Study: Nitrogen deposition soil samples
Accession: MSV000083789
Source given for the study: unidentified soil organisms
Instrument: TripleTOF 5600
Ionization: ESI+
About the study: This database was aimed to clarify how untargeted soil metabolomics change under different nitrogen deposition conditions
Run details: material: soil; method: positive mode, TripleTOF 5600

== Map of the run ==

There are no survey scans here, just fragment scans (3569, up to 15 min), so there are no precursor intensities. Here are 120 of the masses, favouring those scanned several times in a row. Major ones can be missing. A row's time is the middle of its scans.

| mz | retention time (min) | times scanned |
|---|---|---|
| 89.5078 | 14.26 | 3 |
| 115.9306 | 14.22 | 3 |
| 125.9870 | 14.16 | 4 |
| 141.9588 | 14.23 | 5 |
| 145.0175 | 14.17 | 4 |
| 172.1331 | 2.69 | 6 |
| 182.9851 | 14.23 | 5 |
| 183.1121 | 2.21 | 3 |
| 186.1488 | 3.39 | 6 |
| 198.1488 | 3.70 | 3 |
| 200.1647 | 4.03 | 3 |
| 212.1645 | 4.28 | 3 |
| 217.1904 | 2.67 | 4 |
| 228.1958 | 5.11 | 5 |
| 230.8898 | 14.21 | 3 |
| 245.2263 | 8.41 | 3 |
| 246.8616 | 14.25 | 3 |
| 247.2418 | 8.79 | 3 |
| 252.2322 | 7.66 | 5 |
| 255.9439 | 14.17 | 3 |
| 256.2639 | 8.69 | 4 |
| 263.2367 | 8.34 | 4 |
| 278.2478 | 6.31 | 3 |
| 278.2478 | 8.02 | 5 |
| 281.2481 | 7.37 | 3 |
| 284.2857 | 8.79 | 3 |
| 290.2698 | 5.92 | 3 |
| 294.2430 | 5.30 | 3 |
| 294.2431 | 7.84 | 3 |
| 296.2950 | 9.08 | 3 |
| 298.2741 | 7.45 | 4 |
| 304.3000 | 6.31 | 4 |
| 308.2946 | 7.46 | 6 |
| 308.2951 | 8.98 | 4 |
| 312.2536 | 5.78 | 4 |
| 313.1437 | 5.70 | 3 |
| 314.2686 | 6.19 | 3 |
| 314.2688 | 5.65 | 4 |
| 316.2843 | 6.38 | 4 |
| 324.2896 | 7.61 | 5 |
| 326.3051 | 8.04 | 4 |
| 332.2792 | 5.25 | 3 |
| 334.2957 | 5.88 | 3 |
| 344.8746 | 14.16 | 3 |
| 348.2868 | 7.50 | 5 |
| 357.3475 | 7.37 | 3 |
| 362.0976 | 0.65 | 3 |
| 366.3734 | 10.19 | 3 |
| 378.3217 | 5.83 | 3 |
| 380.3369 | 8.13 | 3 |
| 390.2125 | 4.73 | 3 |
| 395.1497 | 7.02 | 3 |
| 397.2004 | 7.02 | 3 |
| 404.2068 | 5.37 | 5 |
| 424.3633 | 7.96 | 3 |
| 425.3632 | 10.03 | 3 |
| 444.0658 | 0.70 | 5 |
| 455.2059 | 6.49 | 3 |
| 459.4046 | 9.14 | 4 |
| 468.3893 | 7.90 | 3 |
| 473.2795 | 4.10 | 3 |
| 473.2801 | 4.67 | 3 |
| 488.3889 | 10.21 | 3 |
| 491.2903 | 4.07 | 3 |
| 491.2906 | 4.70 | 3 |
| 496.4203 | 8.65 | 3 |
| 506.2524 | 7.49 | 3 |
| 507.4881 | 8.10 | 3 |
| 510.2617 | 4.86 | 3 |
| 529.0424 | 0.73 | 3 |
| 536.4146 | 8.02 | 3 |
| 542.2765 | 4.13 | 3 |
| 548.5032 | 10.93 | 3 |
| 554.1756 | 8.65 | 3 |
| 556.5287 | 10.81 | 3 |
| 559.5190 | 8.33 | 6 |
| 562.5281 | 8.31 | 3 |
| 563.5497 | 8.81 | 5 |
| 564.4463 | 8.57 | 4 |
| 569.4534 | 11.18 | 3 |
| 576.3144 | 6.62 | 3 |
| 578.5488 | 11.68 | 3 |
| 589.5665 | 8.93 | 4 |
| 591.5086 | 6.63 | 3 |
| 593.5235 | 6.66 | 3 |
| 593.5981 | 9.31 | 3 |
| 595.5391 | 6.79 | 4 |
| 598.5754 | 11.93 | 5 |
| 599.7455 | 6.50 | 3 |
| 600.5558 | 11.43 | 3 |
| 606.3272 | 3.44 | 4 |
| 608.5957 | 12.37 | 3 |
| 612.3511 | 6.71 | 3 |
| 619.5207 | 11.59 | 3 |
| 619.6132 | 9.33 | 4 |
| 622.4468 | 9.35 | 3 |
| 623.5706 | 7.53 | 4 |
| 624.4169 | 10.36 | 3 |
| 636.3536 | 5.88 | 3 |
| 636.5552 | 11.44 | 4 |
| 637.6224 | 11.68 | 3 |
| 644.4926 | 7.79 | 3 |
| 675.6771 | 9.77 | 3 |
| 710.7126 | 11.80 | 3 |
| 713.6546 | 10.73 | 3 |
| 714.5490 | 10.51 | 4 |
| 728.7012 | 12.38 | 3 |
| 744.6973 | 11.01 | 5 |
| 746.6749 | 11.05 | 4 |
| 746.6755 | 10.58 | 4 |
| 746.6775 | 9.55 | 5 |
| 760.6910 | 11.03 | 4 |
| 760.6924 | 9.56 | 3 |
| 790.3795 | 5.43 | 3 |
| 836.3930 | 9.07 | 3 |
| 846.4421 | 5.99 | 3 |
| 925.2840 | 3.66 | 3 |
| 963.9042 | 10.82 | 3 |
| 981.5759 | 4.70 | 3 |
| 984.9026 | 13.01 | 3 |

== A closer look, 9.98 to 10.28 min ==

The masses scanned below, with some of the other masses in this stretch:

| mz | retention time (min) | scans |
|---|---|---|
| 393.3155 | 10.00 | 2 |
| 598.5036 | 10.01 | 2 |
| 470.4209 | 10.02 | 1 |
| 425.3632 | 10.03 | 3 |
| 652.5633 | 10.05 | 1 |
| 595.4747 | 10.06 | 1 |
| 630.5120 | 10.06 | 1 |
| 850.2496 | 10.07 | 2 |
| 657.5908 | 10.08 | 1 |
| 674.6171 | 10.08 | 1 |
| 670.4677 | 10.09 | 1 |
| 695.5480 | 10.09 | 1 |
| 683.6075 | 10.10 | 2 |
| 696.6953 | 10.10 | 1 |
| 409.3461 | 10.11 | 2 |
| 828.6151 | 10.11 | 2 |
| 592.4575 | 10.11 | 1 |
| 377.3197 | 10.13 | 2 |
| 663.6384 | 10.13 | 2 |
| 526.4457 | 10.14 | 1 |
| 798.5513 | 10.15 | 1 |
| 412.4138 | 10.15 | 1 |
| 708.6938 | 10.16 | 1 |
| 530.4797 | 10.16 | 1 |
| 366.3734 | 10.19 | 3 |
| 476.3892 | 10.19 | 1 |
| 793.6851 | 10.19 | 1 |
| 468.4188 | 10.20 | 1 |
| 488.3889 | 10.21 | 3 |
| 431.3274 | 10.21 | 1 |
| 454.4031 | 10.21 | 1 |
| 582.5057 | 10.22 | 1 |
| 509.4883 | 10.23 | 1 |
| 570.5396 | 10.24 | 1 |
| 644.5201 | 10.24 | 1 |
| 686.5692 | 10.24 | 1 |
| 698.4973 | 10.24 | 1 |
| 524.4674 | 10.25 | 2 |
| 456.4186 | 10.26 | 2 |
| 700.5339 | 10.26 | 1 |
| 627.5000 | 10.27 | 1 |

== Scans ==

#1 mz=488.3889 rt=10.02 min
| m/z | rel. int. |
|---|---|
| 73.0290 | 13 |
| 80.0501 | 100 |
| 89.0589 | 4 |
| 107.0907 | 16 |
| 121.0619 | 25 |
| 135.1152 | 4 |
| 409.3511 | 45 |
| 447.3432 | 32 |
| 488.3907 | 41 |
Best ion formula, uncertain: C34H50NO+. A better scan would help confirm this.

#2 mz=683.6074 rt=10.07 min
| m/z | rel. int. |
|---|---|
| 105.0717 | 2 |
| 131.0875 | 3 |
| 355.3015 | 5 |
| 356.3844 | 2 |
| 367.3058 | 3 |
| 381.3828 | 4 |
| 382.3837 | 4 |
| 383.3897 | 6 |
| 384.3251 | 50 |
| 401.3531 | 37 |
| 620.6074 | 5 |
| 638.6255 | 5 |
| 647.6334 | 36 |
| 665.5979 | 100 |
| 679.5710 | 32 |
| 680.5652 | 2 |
Neutral losses: H2O to 665.5979, HCl to 647.6334. Tentative formulas, best first: C44H79N2O3+ 0.34.

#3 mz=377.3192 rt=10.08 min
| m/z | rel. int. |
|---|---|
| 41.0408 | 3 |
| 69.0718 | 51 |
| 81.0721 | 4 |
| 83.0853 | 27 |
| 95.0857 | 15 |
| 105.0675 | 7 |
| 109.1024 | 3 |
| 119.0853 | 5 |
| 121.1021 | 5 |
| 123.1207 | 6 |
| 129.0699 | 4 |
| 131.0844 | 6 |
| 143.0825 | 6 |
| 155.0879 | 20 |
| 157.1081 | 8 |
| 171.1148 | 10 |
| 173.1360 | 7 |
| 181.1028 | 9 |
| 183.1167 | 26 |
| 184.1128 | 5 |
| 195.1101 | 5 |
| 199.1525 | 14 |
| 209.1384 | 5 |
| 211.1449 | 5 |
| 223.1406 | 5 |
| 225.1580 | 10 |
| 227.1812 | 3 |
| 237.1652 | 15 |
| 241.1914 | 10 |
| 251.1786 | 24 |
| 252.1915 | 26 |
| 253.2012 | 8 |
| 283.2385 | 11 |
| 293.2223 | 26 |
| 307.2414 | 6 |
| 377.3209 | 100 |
Best ion formula, uncertain: C28H41+.

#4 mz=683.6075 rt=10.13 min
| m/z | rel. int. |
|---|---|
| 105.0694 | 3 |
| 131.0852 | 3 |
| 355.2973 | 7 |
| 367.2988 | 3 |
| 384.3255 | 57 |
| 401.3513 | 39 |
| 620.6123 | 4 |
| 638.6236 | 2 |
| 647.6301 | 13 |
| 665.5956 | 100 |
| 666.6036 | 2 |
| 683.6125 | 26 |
Neutral losses: H2O to 665.5956, HCl to 647.6301.

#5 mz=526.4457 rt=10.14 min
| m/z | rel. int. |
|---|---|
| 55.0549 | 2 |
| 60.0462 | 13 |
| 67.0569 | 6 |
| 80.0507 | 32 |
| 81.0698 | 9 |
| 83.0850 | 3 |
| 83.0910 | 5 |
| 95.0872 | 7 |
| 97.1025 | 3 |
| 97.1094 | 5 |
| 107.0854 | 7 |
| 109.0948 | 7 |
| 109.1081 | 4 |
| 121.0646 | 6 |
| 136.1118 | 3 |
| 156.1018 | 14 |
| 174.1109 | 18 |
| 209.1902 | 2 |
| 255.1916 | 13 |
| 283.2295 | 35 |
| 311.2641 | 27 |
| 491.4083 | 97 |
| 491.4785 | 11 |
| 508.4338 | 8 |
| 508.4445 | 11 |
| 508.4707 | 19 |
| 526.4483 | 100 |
The ion is C31H60NO5+.
Peak assignments:
- m/z 81.0698 C6H9+
- m/z 107.0854 C8H11+
- m/z 121.0646 C8H9O+
- m/z 156.1018 C8H14NO2+
- m/z 174.1109 C8H16NO3+
- m/z 491.4083 C31H55O4+ loss of H2O + NH3
- m/z 508.4338 C31H58NO4+ loss of H2O
- m/z 526.4483 precursor

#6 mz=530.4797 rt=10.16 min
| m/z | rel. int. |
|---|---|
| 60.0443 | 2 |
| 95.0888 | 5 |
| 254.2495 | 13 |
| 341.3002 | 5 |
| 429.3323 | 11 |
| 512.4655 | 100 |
Best ion formula, uncertain: C31H64NO5+. Class: Sphingolipids.
Peak assignments:
- m/z 254.2495 C16H32NO+
- m/z 512.4655 C31H62NO4+ loss of H2O

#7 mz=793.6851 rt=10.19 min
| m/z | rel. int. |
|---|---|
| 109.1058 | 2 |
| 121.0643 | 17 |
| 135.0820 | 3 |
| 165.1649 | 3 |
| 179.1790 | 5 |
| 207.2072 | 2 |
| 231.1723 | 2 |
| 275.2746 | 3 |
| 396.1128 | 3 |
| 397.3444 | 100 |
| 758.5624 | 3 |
The ion is C56H89O2+.
Peak assignments:
- m/z 121.0643 C8H9O+
- m/z 179.1790 C13H23+
- m/z 397.3444 C28H45O+

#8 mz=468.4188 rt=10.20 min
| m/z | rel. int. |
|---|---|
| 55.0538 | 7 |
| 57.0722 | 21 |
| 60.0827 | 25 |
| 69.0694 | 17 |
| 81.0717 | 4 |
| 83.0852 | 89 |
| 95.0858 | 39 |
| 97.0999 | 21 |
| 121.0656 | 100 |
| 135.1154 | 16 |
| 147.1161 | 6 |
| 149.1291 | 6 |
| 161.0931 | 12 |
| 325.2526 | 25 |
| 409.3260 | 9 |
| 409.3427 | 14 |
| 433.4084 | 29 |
Best ion formula, uncertain: C32H54NO+.
Peak assignments:
- m/z 55.0538 C4H7+
- m/z 69.0694 C5H9+
- m/z 83.0852 C6H11+
- m/z 95.0858 C7H11+
- m/z 97.0999 C7H13+
- m/z 121.0656 C8H9O+
- m/z 135.1154 C10H15+
- m/z 147.1161 C11H15+
- m/z 325.2526 C23H33O+
- m/z 409.3427 C29H45O+ loss of C3H9N

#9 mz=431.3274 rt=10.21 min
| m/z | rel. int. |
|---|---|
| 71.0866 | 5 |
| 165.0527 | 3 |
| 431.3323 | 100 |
Tentatively CCC(C=CC(C)C1CCC2C3CCC4=CC(=O)C=CC4(C)C3CCC12C)C(C)C (C29H44O, [M+Na]+). Class: Steroids and steroid derivatives. Another ion of the same compound would help confirm this.
Peak assignments:
- m/z 71.0866 C5H11+
- m/z 431.3323 precursor

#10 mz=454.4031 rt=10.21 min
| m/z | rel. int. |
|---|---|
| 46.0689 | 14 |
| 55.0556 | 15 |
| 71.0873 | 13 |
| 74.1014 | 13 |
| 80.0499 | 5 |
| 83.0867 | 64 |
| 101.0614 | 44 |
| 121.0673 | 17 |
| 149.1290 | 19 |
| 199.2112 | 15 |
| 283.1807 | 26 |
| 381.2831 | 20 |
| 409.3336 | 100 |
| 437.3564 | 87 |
By mass alone: 83.0867 C6H11+, 55.0556 C4H7+.

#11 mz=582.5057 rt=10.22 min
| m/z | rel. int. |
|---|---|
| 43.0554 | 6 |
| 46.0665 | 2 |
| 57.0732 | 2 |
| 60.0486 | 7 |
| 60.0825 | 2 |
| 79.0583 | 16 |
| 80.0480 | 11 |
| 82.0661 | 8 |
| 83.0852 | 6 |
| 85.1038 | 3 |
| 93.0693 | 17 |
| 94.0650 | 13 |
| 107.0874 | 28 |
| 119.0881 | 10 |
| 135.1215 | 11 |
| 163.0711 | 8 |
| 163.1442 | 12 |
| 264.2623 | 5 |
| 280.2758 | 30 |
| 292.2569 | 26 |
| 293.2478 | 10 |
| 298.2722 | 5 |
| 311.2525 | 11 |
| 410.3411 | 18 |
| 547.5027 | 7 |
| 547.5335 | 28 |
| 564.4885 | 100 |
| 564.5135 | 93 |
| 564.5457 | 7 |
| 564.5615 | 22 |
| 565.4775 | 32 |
Best ion formula, uncertain: C35H68NO5+. A better scan would help confirm this.

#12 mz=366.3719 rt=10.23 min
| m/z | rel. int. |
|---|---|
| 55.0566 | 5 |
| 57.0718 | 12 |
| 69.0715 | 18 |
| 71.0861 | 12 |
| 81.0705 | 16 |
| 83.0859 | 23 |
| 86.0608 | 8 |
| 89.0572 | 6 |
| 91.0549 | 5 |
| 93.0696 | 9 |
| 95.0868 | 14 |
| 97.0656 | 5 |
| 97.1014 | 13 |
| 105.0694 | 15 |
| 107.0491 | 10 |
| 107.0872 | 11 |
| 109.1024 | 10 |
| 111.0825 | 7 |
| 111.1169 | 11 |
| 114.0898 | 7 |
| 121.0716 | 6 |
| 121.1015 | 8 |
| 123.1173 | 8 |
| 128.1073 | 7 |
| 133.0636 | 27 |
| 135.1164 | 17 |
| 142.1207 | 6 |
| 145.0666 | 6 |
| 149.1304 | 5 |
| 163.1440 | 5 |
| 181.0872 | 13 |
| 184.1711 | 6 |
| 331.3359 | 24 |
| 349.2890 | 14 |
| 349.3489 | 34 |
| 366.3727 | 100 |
Best ion formula, uncertain: C24H48NO+.
Peak assignments:
- m/z 69.0715 C5H9+
- m/z 71.0861 C5H11+
- m/z 81.0705 C6H9+
- m/z 83.0859 C6H11+
- m/z 86.0608 C4H8NO+
- m/z 91.0549 C7H7+
- m/z 93.0696 C7H9+
- m/z 95.0868 C7H11+
- m/z 97.0656 C6H9O+
- m/z 97.1014 C7H13+
- m/z 105.0694 C8H9+
- m/z 109.1024 C8H13+
- m/z 111.1169 C8H15+
- m/z 114.0898 C6H12NO+
- m/z 121.1015 C9H13+
- m/z 123.1173 C9H15+
- m/z 128.1073 C7H14NO+
- m/z 135.1164 C10H15+
- m/z 184.1711 C11H22NO+
- m/z 331.3359 C24H43+ loss of H2O + NH3
- m/z 349.3489 C24H45O+ loss of NH3
- m/z 366.3727 precursor

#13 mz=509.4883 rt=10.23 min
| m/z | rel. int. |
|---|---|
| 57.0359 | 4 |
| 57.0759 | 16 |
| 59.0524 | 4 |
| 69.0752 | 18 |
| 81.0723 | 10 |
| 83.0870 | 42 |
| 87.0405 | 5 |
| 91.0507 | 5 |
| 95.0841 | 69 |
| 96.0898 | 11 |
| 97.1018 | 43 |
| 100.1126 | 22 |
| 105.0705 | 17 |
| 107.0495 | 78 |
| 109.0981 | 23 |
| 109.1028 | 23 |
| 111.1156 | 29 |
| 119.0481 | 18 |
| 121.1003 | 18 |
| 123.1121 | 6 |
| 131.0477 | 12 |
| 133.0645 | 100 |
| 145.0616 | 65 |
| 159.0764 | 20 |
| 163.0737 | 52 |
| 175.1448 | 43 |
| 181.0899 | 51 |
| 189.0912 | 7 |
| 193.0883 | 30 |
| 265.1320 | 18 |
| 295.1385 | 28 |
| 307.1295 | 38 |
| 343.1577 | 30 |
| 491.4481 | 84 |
By mass alone: 111.1156 C8H15+, 105.0705 C8H9+, 100.1126 C6H14N+, 97.1018 C7H13+, 83.0870 C6H11+.

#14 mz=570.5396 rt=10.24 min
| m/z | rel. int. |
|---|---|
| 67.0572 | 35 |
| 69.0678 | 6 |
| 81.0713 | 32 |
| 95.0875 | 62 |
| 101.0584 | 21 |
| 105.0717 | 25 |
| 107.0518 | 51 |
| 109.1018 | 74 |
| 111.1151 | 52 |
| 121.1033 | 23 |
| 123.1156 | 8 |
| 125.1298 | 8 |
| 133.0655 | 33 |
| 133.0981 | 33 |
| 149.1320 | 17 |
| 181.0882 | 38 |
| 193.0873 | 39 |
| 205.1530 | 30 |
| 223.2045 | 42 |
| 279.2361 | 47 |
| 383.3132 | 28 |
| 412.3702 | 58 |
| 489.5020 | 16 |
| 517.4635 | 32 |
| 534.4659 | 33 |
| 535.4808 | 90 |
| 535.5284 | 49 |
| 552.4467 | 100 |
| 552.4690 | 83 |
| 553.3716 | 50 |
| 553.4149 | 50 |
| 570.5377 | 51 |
By mass alone: 111.1151 C8H15+, 109.1018 C8H13+, 81.0713 C6H9+.

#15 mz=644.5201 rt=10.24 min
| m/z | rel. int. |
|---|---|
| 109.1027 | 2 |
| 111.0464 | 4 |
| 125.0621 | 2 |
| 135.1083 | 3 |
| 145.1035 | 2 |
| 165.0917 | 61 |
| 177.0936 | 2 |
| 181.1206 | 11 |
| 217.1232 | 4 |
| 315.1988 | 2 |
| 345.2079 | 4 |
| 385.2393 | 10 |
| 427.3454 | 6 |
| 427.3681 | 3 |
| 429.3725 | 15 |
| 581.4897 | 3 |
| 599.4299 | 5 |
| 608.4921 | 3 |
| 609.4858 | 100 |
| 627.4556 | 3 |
C40H70NO5+; most likely C40H66O5 as [M+NH4]+. No structure assigned.
Peak assignments:
- m/z 165.0917 C10H13O2+
- m/z 181.1206 C11H17O2+
- m/z 429.3725 C29H49O2+
- m/z 609.4858 C40H65O4+ loss of H2O + NH3

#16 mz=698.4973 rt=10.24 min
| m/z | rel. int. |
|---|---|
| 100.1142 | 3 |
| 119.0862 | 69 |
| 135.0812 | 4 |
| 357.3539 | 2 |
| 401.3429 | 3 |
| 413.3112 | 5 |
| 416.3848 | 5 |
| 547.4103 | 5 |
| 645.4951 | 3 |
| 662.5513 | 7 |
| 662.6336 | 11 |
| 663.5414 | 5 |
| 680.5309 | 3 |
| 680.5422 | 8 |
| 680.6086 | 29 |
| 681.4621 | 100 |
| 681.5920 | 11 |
Tentative formulas, best first: C42H68NO7+ 0.11.

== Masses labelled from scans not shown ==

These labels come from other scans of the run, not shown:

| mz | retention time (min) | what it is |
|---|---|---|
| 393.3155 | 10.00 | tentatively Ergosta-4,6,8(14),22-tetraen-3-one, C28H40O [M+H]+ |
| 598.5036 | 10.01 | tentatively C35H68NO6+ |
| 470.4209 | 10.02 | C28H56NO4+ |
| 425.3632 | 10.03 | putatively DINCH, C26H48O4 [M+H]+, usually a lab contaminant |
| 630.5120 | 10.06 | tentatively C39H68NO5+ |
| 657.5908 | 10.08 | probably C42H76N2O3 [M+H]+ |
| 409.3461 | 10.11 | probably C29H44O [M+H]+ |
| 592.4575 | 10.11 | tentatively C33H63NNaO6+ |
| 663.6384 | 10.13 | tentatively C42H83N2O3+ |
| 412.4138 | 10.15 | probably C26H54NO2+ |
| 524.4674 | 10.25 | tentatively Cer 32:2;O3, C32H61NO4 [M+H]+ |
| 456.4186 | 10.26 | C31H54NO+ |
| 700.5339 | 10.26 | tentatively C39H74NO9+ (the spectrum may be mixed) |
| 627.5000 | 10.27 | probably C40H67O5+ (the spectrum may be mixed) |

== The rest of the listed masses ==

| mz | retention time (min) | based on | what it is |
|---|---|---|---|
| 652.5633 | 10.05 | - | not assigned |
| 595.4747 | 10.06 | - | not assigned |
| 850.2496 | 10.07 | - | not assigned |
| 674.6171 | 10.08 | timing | probably [M+NH4]+ of the molecule that gives 657.5908 (C42H76N2O3) |
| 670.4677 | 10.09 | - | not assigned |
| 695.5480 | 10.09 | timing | probably [M+K]+ of the molecule that gives 657.5908 (C42H76N2O3) |
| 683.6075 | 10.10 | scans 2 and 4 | not assigned |
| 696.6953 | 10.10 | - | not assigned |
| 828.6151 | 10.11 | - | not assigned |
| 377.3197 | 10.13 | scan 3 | tentatively C28H41+ |
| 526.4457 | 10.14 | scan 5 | C31H60NO5+ |
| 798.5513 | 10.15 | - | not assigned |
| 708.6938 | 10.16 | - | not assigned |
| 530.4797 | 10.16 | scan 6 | tentatively C31H64NO5+ |
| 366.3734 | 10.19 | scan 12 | tentatively C24H48NO+ |
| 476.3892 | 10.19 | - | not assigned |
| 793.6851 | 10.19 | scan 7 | C56H89O2+ |
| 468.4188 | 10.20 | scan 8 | tentatively C32H54NO+ |
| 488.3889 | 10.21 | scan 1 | tentatively C34H50NO+ |
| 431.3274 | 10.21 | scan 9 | tentatively CCC(C=CC(C)C1CCC2C3CCC4=CC(=O)C=CC4(C)C3CCC12C)C(C)C, C29H44O [M+Na]+ |
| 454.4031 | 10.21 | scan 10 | not assigned |
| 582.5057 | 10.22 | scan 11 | tentatively C35H68NO5+ |
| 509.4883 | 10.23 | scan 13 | not assigned |
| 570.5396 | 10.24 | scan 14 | not assigned |
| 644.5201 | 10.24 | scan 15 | probably C40H66O5 [M+NH4]+ |
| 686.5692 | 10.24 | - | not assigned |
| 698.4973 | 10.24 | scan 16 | not assigned |

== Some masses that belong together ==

- At 10.08 min, 3 masses probably come from one molecule, C42H76N2O3: 657.5908 [M+H]+, 674.6171 [M+NH4]+ and 695.5480 [M+K]+.